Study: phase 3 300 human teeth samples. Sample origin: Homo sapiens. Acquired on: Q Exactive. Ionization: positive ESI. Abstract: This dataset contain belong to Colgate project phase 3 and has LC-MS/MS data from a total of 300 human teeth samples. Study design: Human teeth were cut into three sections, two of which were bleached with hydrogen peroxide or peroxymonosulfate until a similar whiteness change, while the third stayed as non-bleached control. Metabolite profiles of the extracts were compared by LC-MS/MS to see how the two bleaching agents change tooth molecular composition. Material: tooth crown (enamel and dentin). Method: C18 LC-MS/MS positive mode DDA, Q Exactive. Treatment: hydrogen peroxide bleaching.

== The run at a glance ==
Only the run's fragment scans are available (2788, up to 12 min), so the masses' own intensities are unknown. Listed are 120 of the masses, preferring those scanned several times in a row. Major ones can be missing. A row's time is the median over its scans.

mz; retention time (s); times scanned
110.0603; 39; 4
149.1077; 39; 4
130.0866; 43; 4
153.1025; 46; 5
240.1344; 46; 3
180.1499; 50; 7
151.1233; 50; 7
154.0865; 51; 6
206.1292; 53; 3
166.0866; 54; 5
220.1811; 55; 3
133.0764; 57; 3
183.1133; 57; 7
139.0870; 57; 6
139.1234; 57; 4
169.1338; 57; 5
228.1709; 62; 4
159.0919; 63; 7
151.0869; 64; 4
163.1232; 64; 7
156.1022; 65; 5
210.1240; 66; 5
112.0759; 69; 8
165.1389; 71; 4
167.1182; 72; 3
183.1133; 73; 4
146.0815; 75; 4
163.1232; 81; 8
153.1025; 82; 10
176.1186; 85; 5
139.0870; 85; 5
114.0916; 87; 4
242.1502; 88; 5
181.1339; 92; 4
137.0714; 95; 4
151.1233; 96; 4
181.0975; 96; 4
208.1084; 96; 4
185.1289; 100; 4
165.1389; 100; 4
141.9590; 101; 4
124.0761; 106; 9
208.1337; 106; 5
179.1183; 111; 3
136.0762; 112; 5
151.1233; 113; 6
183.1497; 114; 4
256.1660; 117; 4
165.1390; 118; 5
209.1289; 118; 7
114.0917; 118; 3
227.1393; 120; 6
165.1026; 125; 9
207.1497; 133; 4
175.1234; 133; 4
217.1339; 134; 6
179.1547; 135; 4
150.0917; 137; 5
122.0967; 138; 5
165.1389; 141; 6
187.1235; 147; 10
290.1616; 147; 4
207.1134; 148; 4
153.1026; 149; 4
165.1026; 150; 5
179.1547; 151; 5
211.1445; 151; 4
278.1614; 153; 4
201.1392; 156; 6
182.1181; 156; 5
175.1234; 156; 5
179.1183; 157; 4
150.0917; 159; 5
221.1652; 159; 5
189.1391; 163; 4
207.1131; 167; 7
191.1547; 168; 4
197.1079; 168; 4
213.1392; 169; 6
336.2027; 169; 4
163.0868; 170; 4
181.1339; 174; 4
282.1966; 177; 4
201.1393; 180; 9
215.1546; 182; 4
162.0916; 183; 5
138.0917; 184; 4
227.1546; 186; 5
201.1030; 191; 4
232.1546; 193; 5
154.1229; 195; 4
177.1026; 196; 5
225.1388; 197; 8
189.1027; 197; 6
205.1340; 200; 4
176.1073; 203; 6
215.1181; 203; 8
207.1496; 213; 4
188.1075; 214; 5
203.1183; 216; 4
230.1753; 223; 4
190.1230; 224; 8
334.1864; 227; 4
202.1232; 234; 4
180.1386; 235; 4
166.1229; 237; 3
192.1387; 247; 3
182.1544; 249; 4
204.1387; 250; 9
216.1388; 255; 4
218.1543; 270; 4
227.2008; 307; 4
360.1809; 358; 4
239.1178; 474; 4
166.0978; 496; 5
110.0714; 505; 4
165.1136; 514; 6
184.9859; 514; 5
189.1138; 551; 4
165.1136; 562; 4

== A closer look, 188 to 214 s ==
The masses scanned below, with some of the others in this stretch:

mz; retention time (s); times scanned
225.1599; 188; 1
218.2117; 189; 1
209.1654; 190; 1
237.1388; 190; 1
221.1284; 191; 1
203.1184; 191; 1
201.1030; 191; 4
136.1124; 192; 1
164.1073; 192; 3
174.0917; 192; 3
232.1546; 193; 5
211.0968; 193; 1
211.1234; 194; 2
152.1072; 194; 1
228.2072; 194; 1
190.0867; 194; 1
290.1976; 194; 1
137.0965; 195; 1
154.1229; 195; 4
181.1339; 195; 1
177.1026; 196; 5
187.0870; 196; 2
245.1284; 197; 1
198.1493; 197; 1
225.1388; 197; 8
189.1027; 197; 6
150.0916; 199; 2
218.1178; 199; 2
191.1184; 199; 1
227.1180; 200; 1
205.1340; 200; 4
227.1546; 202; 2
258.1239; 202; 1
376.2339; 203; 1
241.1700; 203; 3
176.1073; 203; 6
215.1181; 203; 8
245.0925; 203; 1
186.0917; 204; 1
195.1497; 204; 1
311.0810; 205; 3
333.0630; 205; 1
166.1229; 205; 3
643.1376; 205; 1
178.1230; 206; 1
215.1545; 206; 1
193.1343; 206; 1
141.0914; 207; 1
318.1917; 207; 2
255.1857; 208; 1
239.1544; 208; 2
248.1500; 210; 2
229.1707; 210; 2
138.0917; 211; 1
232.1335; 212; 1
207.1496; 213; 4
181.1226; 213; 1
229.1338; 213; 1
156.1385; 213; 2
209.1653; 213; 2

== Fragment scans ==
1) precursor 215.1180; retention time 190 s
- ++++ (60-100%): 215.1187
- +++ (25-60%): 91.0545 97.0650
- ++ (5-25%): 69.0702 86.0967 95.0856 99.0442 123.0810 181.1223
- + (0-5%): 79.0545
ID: Peaks explained: 123.0810 C8H11O+, 97.0650 C6H9O+, 91.0545 C7H7+. Likely formula C13H14N2O ([M+H]+, ion C13H15N2O+).

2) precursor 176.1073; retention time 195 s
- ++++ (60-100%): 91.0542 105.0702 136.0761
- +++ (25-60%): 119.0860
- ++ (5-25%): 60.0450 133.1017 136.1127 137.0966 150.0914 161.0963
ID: Fragments: 136.0761 C8H10NO+, 119.0860 C9H11+, 105.0702 C8H9+, 91.0542 C7H7+. The ion is C11H14NO+.

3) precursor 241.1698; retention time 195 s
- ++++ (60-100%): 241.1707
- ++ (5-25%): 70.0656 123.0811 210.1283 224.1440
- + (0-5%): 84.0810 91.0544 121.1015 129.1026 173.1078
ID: Losses from the precursor: NH3 to 224.1440, CH5N to 210.1283, C5H8 to 173.1078. Assigned ions: 224.1440 C16H18N+, 210.1283 C15H16N+, 121.1015 C9H13+, 70.0656 C4H8N+. Likely formula C16H20N2 ([M+H]+, ion C16H21N2+).

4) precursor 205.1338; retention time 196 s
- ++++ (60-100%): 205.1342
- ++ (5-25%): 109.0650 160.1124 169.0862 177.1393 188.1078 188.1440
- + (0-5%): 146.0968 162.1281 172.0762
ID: Losses from the precursor: NH3 to 188.1078, CO to 177.1393, HNCO to 162.1281, CH3NO to 160.1124. Fragment formulas: 188.1078 C12H14NO+, 177.1393 C11H17N2+, 162.1281 C11H16N+, 160.1124 C11H14N+, 146.0968 C10H12N+, 109.0650 C7H9O+. Tentative composition C12H17N2O+.

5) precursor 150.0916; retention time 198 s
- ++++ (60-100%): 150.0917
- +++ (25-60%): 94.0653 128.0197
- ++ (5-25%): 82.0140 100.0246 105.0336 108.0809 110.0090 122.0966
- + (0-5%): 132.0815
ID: Losses from the precursor: H2O to 132.0815, CO to 122.0966, C2H2O to 108.0809, C2H7N to 105.0336. Peaks explained: 132.0815 C9H10N+, 122.0966 C8H12N+, 108.0809 C7H10N+, 105.0336 C7H5O+, 94.0653 C6H8N+. The ion is C9H12NO+.

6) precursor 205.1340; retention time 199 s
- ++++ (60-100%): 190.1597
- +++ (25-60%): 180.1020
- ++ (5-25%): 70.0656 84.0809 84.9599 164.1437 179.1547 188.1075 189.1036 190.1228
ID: Losses from the precursor: NH3 to 188.1075. Tentative composition C12H17N2O+. Some main peaks are unassigned, so the spectrum may be mixed.

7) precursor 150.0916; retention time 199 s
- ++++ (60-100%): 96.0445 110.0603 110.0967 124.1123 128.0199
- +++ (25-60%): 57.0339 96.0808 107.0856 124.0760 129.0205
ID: Peaks explained: 124.0760 C7H10NO+, 110.0603 C6H8NO+, 107.0856 C8H11+, 96.0808 C6H10N+, 96.0445 C5H6NO+, 57.0339 C3H5O+. The ion is C9H12NO+.

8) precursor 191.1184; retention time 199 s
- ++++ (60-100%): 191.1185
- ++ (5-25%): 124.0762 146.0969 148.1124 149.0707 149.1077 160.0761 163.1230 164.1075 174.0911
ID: Fragments: 174.0911 C11H12NO+, 163.1230 C10H15N2+, 160.0761 C10H10NO+, 146.0969 C10H12N+. The ion is C11H15N2O+.

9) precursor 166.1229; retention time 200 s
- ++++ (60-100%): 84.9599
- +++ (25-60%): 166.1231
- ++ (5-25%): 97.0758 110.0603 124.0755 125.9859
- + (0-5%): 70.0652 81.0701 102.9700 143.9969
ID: Fragment formulas: 124.0755 C7H10NO+, 110.0603 C6H8NO+. Tentative composition C10H16NO+. Some main peaks are unassigned, so the spectrum may be mixed.

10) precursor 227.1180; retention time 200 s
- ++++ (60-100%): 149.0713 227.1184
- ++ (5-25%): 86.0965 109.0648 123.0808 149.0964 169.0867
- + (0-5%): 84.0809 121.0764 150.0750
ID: Assigned product ions: 149.0713 C8H9N2O+, 123.0808 C8H11O+. The ion is C14H15N2O+.

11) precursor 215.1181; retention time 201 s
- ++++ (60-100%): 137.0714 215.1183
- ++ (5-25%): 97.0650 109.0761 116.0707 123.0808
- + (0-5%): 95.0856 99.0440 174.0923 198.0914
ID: Losses from the precursor: C6H6 to 137.0714. Assigned ions: 137.0714 C7H9N2O+, 109.0761 C6H9N2+, 97.0650 C6H9O+. Tentatively Butrepyrazinone, Cc1nc(Cc2ccccc2)c(=O)[nH]c1C or a related isomer (C13H14N2O, [M+H]+).
Possible structures for C13H14N2O [M+H]+ (probability): Butrepyrazinone, Cc1nc(Cc2ccccc2)c(=O)[nH]c1C (0.39); 5-benzyl-4,6-dimethyl-1H-pyrimidin-2-one, Cc1nc(=O)[nH]c(C)c1Cc1ccccc1 (0.04); other (0.57)

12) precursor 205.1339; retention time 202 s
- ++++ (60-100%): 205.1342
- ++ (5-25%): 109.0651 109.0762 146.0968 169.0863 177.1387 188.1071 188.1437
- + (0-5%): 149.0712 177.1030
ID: Losses from the precursor: NH3 to 188.1071, CO to 177.1387, C2H4 to 177.1030, C4H8 to 149.0712. Assigned ions: 188.1071 C12H14NO+, 177.1387 C11H17N2+, 149.0712 C8H9N2O+, 146.0968 C10H12N+, 109.0762 C6H9N2+, 109.0651 C7H9O+. The ion is C12H17N2O+.

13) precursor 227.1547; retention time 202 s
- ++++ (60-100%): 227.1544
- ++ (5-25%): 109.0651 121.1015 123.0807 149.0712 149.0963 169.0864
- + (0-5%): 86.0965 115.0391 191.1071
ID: Tentative composition C15H19N2+. A better scan would help confirm this.

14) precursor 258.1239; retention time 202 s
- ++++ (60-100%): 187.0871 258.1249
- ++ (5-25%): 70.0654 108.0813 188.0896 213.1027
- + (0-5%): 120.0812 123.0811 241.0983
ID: Fragments: 213.1027 C13H13N2O+, 187.0871 C11H11N2O+, 108.0813 C7H10N+, 70.0654 C4H8N+. Likely formula C14H15N3O2 ([M+H]+, ion C14H16N3O2+).

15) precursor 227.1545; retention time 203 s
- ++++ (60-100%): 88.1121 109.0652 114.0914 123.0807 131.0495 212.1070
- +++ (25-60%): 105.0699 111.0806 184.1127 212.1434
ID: Tentative composition C15H19N2+. A better scan would help confirm this. Some main peaks are unassigned, so the spectrum may be mixed.

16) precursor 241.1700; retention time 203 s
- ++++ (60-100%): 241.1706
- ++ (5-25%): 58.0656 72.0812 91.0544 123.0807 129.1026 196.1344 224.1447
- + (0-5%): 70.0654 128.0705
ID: Losses from the precursor: NH3 to 224.1447. Peaks explained: 224.1447 C16H18N+, 91.0544 C7H7+, 72.0812 C4H10N+, 58.0656 C3H8N+. Tentative composition C16H21N2+.

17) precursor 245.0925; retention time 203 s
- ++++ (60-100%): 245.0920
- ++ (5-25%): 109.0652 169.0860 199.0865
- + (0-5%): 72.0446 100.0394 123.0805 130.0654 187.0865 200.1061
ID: Losses from the precursor: CH2O2 to 199.0865. Assigned product ions: 199.0865 C12H11N2O+, 187.0865 C11H11N2O+, 130.0654 C9H8N+, 109.0652 C7H9O+, 100.0394 C4H6NO2+, 72.0446 C3H6NO+. The ion is C13H13N2O3+.

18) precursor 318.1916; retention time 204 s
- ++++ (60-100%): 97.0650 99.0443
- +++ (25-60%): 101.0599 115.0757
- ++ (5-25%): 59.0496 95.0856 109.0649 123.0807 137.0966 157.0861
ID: Assigned ions: 99.0443 C5H7O2+, 97.0650 C6H9O+. Likely formula C15H24O6 ([M+NH4]+, ion C15H28NO6+).
Possible structures for C15H24O6 [M+NH4]+ (probability): CC=COC1C(C2COC(C)(C)O2)OC2OC(C)(C)OC21 (0.11); other (0.89)

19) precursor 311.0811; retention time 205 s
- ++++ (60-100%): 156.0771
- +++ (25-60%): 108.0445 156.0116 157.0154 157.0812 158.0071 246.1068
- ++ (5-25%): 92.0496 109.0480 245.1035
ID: Assigned product ions: 156.0771 C6H10N3O2+, 156.0116 C6H6NO2S+, 108.0445 C6H6NO+. [M+H]+ of C12H14N4O4S, probably Sulfadimethoxine, COc1cc(NS(=O)(=O)c2ccc(N)cc2)nc(OC)n1. Likely class: Benzene and substituted derivatives.
Possible structures for C12H14N4O4S [M+H]+ (probability): Sulfadimethoxine, COc1cc(NS(=O)(=O)c2ccc(N)cc2)nc(OC)n1 (0.76); sulphamoprine, COc1cc(OC)nc(NS(=O)(=O)c2ccc(N)cc2)n1 (0.09); Sulfadoxine, COc1ncnc(NS(=O)(=O)c2ccc(N)cc2)c1OC (0.05); other (0.10)

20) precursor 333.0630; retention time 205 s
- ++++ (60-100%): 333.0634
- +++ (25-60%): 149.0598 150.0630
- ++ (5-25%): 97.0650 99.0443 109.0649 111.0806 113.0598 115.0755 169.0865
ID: Elutes with scan 19, and together they fit one molecule, C12H14N4O4S, as [M+H]+ there and [M+Na]+ here. [M+Na]+ of C12H14N4O4S, probably Sulfadimethoxine, COc1cc(NS(=O)(=O)c2ccc(N)cc2)nc(OC)n1. Likely class: Benzene and substituted derivatives. Another ion of the same compound would help confirm this.

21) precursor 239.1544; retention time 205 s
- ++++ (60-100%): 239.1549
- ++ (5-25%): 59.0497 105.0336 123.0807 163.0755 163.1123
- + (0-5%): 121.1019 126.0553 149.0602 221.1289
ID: By mass alone: 121.1019 C9H13+, 59.0497 C3H7O+.

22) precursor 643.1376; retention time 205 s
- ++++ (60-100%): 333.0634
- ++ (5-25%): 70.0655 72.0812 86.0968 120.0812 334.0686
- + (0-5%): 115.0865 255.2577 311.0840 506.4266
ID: Elutes with scan 19, and the two masses fit one molecule, C12H14N4O4S, as [M+H]+ there and [2M+Na]+ here. The ion is then C24H28N8NaO8S2+.

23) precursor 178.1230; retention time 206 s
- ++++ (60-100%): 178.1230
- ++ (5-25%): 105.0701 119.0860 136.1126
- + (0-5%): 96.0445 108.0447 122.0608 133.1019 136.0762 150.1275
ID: Losses from the precursor: CO to 150.1275, C2H2O to 136.1126, C3H6 to 136.0762, CH3NO to 133.1019. Fragments: 136.1126 C9H14N+, 119.0860 C9H11+. Likely formula C11H15NO ([M+H]+, ion C11H16NO+).

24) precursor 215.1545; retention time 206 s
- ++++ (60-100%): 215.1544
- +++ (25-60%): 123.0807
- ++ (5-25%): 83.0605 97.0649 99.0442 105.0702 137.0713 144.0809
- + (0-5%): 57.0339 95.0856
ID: Tentative composition C14H19N2+. The call may need more than this one scan.

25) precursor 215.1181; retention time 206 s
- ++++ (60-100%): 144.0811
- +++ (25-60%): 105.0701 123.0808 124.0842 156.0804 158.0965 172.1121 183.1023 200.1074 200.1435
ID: Losses from the precursor: HNCO to 172.1121. Fragment formulas: 172.1121 C12H14N+, 144.0811 C10H10N+, 123.0808 C8H11O+. Tentative composition C13H15N2O+.
Possible structures for C13H14N2O [M+H]+ (probability): 2-acetyl-1,2,3,4-tetrahydro-beta-carboline, CC(=O)N1CCc2c([nH]c3ccccc23)C1 (0.13); other (0.87)

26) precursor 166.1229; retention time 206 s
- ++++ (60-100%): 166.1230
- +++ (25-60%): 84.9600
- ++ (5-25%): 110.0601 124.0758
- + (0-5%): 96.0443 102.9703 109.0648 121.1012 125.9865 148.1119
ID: Losses from the precursor: C3H6 to 124.0758, C4H8 to 110.0601. Assigned product ions: 148.1119 C10H14N+, 124.0758 C7H10NO+, 121.1012 C9H13+, 110.0601 C6H8NO+, 109.0648 C7H9O+, 96.0443 C5H6NO+. Tentative composition C10H16NO+.

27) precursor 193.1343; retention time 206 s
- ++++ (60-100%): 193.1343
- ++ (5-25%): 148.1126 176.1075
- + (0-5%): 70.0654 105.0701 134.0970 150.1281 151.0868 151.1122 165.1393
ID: Losses from the precursor: NH3 to 176.1075, CO to 165.1393, HNCO to 150.1281, CH3NO to 148.1126. Peaks explained: 176.1075 C11H14NO+, 148.1126 C10H14N+, 105.0701 C8H9+, 70.0654 C4H8N+. Tentative composition C11H17N2O+.

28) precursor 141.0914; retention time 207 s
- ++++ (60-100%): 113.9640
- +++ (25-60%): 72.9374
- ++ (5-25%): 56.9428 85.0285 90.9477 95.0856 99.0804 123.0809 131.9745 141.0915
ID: Losses from the precursor: H2O to 123.0809, C2H2O to 99.0804, CH2O2 to 95.0856, C4H8 to 85.0285. Fragment formulas: 123.0809 C8H11O+, 99.0804 C6H11O+, 95.0856 C7H11+, 85.0285 C4H5O2+. Likely formula C8H12O2 ([M+H]+, ion C8H13O2+). Some main peaks are unassigned, so the spectrum may be mixed.

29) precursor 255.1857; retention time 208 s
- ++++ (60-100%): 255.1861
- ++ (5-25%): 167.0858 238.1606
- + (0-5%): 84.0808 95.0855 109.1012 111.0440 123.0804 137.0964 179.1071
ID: Losses from the precursor: NH3 to 238.1606. [M+H]+ of C17H22N2; best candidate, uncertain: N'-[(4-phenylphenyl)methyl]butane-1,4-diamine, NCCCCNCc1ccc(-c2ccccc2)cc1.
Possible structures for C17H22N2 [M+H]+ (probability): N'-[(4-phenylphenyl)methyl]butane-1,4-diamine, NCCCCNCc1ccc(-c2ccccc2)cc1 (0.56); N'-(3,3-diphenylpropyl)ethane-1,2-diamine, NCCNCCC(c1ccccc1)c1ccccc1 (0.04); other (0.40)

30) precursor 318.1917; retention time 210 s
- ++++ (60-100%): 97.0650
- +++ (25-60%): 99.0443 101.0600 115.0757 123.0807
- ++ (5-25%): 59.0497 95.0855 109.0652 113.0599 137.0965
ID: Assigned ions: 101.0600 C5H9O2+, 97.0650 C6H9O+. Likely formula C15H24O6 ([M+NH4]+, ion C15H28NO6+).
Possible structures for C15H24O6 [M+NH4]+ (probability): CC=COC1C(C2COC(C)(C)O2)OC2OC(C)(C)OC21 (0.11); other (0.89)

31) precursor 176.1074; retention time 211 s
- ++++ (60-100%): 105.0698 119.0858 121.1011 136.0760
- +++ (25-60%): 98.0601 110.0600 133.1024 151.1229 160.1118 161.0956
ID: Losses from the precursor: HNCO to 133.1024, C6H6 to 98.0601. Peaks explained: 119.0858 C9H11+, 105.0698 C8H9+. Tentative composition C11H14NO+.

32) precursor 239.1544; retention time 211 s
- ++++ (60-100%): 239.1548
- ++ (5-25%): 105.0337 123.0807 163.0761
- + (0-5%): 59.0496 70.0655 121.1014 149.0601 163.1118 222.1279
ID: Losses from the precursor: NH3 to 222.1279. By mass alone: 121.1014 C9H13+, 59.0496 C3H7O+.

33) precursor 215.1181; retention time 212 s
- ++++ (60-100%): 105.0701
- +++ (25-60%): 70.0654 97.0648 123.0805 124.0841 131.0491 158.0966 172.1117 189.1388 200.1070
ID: Losses from the precursor: HNCO to 172.1117. Fragment formulas: 172.1117 C12H14N+, 105.0701 C8H9+. Likely formula C13H14N2O ([M+H]+, ion C13H15N2O+).

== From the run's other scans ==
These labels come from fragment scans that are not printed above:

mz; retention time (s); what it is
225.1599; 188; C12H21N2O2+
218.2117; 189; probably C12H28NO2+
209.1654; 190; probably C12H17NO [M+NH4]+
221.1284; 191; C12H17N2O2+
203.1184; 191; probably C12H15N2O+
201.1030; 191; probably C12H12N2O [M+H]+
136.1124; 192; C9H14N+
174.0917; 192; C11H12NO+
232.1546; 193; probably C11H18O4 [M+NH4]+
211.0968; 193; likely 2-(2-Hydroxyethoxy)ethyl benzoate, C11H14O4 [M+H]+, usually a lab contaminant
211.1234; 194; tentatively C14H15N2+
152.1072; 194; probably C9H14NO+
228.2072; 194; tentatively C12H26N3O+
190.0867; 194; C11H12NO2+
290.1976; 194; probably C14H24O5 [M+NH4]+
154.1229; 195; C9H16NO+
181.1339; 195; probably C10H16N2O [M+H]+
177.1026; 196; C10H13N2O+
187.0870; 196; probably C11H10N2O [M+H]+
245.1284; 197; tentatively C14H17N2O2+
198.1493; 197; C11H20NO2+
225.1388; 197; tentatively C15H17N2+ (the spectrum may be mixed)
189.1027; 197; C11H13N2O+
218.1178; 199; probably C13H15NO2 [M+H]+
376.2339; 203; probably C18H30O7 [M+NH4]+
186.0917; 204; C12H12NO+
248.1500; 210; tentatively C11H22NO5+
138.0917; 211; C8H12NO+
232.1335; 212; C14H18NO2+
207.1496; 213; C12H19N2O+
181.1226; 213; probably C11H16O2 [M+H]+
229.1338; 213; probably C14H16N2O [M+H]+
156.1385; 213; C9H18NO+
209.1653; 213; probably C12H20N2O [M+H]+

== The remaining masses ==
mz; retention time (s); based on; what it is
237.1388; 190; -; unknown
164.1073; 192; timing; probably [M+H-NH3]+ of the molecule that gives 181.1339 (C10H16N2O)
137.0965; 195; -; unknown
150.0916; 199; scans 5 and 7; C9H12NO+
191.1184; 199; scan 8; C11H15N2O+
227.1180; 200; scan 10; C14H15N2O+
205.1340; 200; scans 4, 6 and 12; tentatively C12H17N2O+
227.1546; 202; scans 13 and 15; tentatively C15H19N2+
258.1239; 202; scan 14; probably C14H15N3O2 [M+H]+
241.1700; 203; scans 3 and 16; probably C16H20N2 [M+H]+
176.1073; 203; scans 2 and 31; C11H14NO+
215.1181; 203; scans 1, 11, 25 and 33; tentatively Butrepyrazinone or an isomer, C13H14N2O [M+H]+
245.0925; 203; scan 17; probably C13H13N2O3+
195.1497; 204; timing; probably [M+NH4]+ of the molecule that gives 178.1230 (C11H15NO)
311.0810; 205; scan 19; likely Sulfadimethoxine, C12H14N4O4S [M+H]+, often an added standard
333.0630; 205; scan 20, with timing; probably [M+Na]+ of the molecule that gives 311.0810 (likely Sulfadimethoxine), often an added standard
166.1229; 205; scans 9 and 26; tentatively C10H16NO+ (the spectrum may be mixed)
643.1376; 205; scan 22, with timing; probably [2M+Na]+ of the molecule that gives 311.0810 (likely Sulfadimethoxine), often an added standard
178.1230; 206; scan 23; probably C11H15NO [M+H]+
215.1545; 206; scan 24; tentatively C14H19N2+
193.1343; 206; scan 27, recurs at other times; tentatively C11H17N2O+ (perhaps background, or a peak's tail)
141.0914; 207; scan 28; probably C8H12O2 [M+H]+ (the spectrum may be mixed)
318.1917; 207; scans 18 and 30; probably C15H24O6 [M+NH4]+
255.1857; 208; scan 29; tentatively N'-[(4-phenylphenyl)methyl]butane-1,4-diamine, C17H22N2 [M+H]+
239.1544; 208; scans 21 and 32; unknown
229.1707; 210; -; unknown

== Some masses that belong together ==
- At 195 s, 2 masses probably come from one molecule, C10H16N2O: 181.1339 [M+H]+ and 164.1073 [M+H-NH3]+.
- At 205 s, 3 masses probably come from one molecule, likely Sulfadimethoxine (C12H14N4O4S), often an added standard: 311.0810 [M+H]+, 333.0630 [M+Na]+ and 643.1376 [2M+Na]+.
- At 206 s, 2 masses probably come from one molecule, C11H15NO: 178.1230 [M+H]+ and 195.1497 [M+NH4]+.